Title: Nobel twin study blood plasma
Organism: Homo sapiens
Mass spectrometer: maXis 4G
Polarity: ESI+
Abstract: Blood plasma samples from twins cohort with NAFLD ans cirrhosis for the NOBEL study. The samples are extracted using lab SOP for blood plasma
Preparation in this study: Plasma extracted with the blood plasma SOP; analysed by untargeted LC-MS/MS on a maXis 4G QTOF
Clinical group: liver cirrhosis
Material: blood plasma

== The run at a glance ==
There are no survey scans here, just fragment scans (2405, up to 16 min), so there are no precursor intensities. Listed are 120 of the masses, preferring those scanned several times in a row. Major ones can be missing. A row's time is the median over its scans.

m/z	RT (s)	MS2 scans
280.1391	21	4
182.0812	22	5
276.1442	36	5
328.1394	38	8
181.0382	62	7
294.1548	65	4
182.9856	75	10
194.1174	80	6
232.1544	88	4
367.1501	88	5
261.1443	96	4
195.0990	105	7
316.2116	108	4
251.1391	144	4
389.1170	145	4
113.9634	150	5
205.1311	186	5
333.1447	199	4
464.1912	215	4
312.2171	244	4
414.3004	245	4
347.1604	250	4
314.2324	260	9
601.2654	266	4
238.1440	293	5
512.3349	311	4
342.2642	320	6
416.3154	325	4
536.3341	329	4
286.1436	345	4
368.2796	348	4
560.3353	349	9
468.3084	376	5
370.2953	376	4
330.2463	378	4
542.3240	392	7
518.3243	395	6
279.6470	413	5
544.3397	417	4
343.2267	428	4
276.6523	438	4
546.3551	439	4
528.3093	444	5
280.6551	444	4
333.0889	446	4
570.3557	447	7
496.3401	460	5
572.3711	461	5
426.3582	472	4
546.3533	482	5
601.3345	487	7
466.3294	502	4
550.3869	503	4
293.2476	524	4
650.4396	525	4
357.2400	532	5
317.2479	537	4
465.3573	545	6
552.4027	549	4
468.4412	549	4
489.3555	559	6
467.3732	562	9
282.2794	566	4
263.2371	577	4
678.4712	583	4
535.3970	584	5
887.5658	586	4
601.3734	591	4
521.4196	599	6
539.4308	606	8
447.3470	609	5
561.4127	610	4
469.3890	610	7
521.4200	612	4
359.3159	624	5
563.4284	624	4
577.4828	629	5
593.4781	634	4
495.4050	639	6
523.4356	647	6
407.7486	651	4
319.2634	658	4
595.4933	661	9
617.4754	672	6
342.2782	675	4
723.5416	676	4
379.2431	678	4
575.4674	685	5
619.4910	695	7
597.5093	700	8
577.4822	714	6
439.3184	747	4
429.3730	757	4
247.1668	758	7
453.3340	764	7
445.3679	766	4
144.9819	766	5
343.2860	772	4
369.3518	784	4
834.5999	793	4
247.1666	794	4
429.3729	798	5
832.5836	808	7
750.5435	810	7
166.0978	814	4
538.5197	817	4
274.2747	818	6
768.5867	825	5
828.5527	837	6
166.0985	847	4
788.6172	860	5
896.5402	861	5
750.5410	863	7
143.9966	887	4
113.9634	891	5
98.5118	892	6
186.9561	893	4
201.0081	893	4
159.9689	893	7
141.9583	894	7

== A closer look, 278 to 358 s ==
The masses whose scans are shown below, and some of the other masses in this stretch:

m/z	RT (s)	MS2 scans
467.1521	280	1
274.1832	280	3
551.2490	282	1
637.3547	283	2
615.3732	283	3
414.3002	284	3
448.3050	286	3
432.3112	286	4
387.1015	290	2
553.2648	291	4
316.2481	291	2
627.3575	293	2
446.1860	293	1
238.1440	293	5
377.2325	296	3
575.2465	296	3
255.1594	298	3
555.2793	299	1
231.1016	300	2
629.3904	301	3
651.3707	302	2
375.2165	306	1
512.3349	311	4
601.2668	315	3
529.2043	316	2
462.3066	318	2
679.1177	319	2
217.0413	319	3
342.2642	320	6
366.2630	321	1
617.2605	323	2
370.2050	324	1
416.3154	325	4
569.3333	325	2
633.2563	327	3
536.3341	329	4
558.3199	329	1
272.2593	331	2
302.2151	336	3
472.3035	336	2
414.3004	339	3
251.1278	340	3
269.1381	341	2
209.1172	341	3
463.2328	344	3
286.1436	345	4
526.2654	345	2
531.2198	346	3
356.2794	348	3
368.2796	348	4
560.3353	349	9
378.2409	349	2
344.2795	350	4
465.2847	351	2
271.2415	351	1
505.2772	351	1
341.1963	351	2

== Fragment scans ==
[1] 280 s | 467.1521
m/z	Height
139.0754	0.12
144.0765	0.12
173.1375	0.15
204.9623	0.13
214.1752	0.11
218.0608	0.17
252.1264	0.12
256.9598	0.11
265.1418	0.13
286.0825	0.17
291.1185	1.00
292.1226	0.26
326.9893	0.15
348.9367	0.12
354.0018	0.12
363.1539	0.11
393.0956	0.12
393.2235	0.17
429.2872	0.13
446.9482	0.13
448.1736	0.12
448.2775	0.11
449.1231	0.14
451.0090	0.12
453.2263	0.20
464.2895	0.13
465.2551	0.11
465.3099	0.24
Mass differences fit C6H8O6 to 291.1185. Low-mass fragments fit 144.0765 C5H10N3O2+, 139.0754 C8H11O2+.

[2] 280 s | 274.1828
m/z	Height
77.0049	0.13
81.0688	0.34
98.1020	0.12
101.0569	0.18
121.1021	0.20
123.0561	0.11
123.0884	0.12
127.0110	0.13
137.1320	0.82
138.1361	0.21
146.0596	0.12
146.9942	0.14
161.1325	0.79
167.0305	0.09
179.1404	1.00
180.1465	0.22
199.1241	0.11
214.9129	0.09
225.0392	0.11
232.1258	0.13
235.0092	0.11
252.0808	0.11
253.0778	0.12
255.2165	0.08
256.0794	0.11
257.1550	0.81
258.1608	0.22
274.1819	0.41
Ion formula probably C14H28NO2S+. This scan alone may not settle the call.

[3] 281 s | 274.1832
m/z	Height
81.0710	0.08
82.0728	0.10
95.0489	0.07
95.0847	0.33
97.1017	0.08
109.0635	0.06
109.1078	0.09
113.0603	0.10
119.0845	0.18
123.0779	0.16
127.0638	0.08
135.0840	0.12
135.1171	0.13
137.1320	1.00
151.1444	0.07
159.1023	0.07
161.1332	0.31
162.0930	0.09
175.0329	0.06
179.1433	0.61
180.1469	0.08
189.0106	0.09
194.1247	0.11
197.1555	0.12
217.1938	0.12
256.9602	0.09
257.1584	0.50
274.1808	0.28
Ion formula probably C14H28NO2S+. This scan alone may not settle the call.
Peaks:
  m/z 274.1808 precursor
  m/z 179.1433 C12H19O+
  m/z 137.1320 C10H17+
  m/z 135.1171 C10H15+
  m/z 135.0840 C6H15OS+
  m/z 119.0845 C9H11+
  m/z 113.0603 C6H9O2+
  m/z 97.1017 C7H13+
  m/z 95.0847 C7H11+
  m/z 95.0489 C6H7O+

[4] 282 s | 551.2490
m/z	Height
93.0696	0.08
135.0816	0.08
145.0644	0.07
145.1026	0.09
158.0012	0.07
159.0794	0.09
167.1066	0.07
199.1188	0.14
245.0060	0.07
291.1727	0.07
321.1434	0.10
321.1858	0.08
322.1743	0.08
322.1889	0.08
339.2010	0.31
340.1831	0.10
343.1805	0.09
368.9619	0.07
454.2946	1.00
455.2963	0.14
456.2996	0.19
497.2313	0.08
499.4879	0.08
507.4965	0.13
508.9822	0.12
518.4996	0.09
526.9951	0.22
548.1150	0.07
Low-mass fragments fit 167.1066 C10H15O2+, 93.0696 C7H9+.

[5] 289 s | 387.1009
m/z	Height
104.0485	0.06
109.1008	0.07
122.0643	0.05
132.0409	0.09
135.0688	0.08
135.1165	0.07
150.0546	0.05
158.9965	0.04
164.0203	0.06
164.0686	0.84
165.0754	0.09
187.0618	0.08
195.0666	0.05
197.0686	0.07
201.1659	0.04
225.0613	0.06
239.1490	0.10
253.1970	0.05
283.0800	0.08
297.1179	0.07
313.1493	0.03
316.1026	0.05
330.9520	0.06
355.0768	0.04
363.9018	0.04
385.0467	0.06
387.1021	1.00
Low-mass fragments fit 165.0754 C6H13O5+, 135.1165 C10H15+, 109.1008 C8H13+.

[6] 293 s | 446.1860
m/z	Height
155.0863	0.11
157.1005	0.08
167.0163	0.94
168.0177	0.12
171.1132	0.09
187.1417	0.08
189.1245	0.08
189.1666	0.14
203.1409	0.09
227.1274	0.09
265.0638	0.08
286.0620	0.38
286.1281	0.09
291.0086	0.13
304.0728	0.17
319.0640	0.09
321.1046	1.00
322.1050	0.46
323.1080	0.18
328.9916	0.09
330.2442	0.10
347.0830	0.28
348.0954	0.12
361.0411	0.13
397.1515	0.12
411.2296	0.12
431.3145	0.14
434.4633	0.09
Likely formula C21H27N5O4S ([M+H]+, ion C21H28N5O4S+).

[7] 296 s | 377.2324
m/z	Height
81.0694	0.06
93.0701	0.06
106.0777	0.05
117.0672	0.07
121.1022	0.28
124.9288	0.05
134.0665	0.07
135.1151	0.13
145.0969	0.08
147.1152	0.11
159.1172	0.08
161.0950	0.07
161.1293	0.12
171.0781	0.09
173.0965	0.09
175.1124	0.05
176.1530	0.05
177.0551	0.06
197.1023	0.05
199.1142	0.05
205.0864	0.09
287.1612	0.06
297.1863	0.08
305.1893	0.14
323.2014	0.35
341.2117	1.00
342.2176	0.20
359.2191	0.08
Likely formula C22H32O5 ([M+H]+, ion C22H33O5+).

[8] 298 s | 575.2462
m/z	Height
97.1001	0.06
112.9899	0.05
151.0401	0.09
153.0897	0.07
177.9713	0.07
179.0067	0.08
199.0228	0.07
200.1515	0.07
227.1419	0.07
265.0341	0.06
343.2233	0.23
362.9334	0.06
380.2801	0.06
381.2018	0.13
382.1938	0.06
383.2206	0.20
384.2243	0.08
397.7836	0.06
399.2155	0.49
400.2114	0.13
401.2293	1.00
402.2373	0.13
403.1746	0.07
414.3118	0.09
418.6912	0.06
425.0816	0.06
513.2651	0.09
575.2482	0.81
Composition C28H40NaO11+; not identified further.
Peaks:
  m/z 575.2482 precursor
  m/z 403.1746 C22H27O7+
  m/z 402.2373 C22H35NaO5+•
  m/z 401.2293 C22H34NaO5+
  m/z 399.2155 C24H31O5+
  m/z 383.2206 C24H31O4+
  m/z 381.2018 C22H30NaO4+
  m/z 343.2233 C20H32NaO3+
  m/z 265.0341 C12H9O7+
  m/z 227.1419 C16H19O+
  m/z 199.0228 C8H7O6+
  m/z 97.1001 C7H13+

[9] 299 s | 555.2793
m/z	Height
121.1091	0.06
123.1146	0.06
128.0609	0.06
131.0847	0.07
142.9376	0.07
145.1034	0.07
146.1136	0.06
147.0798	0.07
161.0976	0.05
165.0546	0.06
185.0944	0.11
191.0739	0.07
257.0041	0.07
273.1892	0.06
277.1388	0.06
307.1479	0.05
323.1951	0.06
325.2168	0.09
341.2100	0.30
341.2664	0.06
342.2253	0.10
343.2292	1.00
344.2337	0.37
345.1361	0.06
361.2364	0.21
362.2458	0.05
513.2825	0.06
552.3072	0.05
Low-mass fragments fit 131.0847 C10H11+.

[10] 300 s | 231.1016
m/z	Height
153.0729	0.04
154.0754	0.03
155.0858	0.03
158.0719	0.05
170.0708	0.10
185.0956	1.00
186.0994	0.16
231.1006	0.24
Likely formula C14H14O3 ([M+H]+, ion C14H15O3+). Class: Naphthalenes.
Peaks:
  m/z 231.1006 precursor
  m/z 185.0956 C13H13O+

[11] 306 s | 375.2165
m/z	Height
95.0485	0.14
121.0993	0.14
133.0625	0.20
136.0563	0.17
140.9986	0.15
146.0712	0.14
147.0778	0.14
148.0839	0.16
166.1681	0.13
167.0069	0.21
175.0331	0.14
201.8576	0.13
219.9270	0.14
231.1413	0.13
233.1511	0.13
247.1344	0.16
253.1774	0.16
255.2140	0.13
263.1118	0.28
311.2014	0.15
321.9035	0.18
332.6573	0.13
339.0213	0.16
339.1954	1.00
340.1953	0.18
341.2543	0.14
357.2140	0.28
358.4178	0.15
Composition C22H31O5+; not identified further. Some main peaks are unassigned, so the spectrum may be mixed.

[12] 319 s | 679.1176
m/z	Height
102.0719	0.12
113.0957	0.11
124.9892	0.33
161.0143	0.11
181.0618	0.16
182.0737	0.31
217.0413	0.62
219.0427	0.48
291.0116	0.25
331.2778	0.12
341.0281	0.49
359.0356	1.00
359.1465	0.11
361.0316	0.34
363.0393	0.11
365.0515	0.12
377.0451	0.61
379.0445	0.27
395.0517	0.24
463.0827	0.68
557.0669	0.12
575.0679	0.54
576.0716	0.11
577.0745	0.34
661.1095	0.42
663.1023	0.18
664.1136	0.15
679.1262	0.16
C21H26F3N4O18+ fits the precursor's mass; [M+H]+ of C21H25F3N4O18. Structure not assigned.
Peaks:
  m/z 661.1095 C21H24F3N4O17+
  m/z 577.0745 C18H20F3N2O16+
  m/z 557.0669 C18H19F2N2O16+
  m/z 379.0445 C6H14F3N2O13+
  m/z 182.0737 C5H10F2N3O2+
  m/z 181.0618 C5H10FN2O4+
  m/z 113.0957 C7H13O+
  m/z 102.0719 C5H9FN+

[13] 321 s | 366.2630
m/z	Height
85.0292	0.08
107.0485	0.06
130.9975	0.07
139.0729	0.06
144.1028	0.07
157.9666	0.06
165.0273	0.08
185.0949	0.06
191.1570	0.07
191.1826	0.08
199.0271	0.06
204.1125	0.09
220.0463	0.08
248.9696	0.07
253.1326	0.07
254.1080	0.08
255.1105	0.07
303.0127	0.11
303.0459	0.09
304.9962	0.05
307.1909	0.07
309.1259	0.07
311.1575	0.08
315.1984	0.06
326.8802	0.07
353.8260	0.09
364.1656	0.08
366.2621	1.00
Fragments are those of a acylcarnitine. Mass fits CAR 14:3, C21H35NO4, as [M+H]+. Double-bond position and branching are not determined.
Peaks:
  m/z 366.2621 precursor
  m/z 307.1909 C18H27O4+
  m/z 185.0949 C13H13O+
  m/z 107.0485 C7H7O+
  m/z 85.0292 C4H5O2+

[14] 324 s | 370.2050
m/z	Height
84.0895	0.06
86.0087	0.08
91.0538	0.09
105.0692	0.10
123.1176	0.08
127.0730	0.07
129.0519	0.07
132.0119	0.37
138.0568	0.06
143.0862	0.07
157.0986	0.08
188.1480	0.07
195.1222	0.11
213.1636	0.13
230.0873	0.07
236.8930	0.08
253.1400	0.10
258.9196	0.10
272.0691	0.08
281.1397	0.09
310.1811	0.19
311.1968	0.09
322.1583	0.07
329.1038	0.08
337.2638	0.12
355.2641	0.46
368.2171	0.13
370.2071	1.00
Low-mass fragments fit 105.0692 C8H9+, 91.0538 C7H7+.

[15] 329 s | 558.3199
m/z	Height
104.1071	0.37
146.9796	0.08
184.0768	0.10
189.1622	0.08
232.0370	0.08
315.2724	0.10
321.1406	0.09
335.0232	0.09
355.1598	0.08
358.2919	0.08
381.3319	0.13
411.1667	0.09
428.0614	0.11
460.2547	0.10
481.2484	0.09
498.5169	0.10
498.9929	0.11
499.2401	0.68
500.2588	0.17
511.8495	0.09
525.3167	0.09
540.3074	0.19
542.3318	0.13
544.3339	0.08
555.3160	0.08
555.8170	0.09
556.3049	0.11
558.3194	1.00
Composition C28H49NO8P+; not identified further. This scan alone may not settle the call.

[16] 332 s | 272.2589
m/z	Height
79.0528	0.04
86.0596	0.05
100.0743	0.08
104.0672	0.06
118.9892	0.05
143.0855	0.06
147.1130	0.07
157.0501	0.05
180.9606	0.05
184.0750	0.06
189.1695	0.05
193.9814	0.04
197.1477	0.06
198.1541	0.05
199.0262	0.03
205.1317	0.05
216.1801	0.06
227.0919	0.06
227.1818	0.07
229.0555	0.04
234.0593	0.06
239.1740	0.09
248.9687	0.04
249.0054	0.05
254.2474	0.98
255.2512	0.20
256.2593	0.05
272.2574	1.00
Composition C16H34NO2+; not identified further.
Peaks:
  m/z 272.2574 precursor
  m/z 254.2474 C16H32NO+
  m/z 86.0596 C4H8NO+

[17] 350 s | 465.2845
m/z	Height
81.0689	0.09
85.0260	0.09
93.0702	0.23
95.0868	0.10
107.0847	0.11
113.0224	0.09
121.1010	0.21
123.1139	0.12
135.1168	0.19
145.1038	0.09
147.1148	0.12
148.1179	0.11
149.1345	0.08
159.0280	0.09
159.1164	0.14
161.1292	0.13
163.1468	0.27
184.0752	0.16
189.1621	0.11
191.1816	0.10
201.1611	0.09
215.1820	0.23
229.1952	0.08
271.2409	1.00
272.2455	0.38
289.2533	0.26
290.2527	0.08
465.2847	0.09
Ion formula probably C26H41O7+. This scan alone may not settle the call.

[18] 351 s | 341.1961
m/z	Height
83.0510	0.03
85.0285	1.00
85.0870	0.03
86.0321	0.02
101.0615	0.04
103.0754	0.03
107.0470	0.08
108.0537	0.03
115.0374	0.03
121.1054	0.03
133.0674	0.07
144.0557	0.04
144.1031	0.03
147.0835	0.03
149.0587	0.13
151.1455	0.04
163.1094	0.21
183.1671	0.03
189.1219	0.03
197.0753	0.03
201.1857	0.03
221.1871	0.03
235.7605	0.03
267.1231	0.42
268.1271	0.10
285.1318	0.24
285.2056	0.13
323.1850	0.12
Likely formula C18H28O6 ([M+H]+, ion C18H29O6+).
Peaks:
  m/z 323.1850 C18H27O5+
  m/z 285.2056 C16H29O4+
  m/z 285.1318 C14H21O6+
  m/z 267.1231 C14H19O5+
  m/z 149.0587 C9H9O2+
  m/z 85.0285 C4H5O2+
Structure candidates for C18H28O6 [M+H]+, most likely first:
  CC(C)(C)c1cc(CCC(=O)OCC(CO)(CO)CO)ccc1O (in silico) (22%)
  none of these (78%)

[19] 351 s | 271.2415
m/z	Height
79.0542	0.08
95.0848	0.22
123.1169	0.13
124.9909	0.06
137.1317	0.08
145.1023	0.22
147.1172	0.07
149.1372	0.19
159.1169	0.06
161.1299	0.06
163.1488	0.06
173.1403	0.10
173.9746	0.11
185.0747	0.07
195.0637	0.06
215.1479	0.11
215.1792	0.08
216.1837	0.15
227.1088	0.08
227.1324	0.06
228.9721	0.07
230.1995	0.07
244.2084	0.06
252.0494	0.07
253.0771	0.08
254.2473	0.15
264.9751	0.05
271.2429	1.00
Ion formula probably C20H31+. This scan alone may not settle the call.

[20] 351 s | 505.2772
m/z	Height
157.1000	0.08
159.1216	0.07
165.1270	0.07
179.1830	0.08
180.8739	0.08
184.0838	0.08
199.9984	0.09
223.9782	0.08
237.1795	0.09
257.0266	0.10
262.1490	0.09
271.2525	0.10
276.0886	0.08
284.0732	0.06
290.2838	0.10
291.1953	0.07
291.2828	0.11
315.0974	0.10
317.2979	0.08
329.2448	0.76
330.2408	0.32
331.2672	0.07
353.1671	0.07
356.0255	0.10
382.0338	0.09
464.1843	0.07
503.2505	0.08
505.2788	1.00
Composition C26H42NaO8+; not identified further.

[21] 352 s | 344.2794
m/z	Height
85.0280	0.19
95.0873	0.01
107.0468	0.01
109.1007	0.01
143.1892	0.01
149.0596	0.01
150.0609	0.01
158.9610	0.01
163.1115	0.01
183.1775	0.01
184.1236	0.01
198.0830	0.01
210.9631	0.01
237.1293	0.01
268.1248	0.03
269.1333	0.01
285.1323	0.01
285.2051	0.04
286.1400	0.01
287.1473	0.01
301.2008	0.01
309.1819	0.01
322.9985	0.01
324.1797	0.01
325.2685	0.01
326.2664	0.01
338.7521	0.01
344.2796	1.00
Composition C19H38NO4+; not identified further.
Peaks:
  m/z 344.2796 precursor
  m/z 285.2051 C16H29O4+
  m/z 163.1115 C11H15O+
  m/z 85.0280 C4H5O2+

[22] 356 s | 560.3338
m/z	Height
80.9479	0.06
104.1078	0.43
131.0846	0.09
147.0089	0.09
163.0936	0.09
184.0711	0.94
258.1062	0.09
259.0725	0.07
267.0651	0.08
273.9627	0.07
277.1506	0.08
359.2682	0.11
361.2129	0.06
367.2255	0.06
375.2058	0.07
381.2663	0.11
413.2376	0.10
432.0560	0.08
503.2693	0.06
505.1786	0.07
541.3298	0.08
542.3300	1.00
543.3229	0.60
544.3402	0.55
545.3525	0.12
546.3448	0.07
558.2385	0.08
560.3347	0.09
Composition C28H51NO8P+; not identified further. This scan alone may not settle the call.

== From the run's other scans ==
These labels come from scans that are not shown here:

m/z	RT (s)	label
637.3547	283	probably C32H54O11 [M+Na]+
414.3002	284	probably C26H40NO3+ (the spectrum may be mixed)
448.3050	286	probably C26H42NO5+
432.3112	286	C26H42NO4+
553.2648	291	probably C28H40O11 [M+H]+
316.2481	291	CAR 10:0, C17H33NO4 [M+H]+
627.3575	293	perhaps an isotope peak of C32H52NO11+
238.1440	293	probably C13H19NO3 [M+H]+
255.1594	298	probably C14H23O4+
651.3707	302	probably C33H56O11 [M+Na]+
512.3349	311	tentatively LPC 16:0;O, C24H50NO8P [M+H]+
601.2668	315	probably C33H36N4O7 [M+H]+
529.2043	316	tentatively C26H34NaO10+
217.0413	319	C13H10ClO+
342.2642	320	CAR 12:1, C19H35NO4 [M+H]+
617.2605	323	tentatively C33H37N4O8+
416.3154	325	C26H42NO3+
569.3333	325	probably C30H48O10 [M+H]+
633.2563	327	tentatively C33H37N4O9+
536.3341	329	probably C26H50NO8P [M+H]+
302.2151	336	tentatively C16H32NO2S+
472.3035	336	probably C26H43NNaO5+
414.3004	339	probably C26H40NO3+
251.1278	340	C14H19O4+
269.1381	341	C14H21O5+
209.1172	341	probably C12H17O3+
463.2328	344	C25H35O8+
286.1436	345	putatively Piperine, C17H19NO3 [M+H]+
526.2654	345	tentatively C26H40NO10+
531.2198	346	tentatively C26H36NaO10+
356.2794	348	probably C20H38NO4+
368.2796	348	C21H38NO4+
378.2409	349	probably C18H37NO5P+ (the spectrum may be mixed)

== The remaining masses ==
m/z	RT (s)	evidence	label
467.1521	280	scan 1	unassigned
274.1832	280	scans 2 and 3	tentatively C14H28NO2S+
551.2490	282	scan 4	unassigned
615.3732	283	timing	probably [M+H]+ of the molecule that gives 637.3547 (C32H54O11)
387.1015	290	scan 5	unassigned
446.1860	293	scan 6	probably C21H27N5O4S [M+H]+
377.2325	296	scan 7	probably C22H32O5 [M+H]+
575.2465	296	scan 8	C28H40NaO11+
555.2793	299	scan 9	unassigned
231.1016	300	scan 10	probably C14H14O3 [M+H]+
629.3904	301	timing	probably [M+H]+ of the molecule that gives 651.3707 (C33H56O11)
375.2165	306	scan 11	probably C22H31O5+ (the spectrum may be mixed)
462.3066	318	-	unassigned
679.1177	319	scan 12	probably C21H25F3N4O18 [M+H]+
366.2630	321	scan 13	CAR 14:3, C21H35NO4 [M+H]+
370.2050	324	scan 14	unassigned
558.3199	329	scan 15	probably C28H49NO8P+
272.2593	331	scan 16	C16H34NO2+
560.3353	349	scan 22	probably C28H51NO8P+
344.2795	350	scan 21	C19H38NO4+
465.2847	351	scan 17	tentatively C26H41O7+
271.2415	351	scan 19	tentatively C20H31+
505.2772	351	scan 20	probably C26H42NaO8+
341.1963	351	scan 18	probably C18H28O6 [M+H]+

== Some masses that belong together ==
- At 283 s, 2 masses probably come from one molecule, C32H54O11: 637.3547 [M+Na]+ and 615.3732 [M+H]+.
- At 302 s, 2 masses probably come from one molecule, C33H56O11: 651.3707 [M+Na]+ and 629.3904 [M+H]+.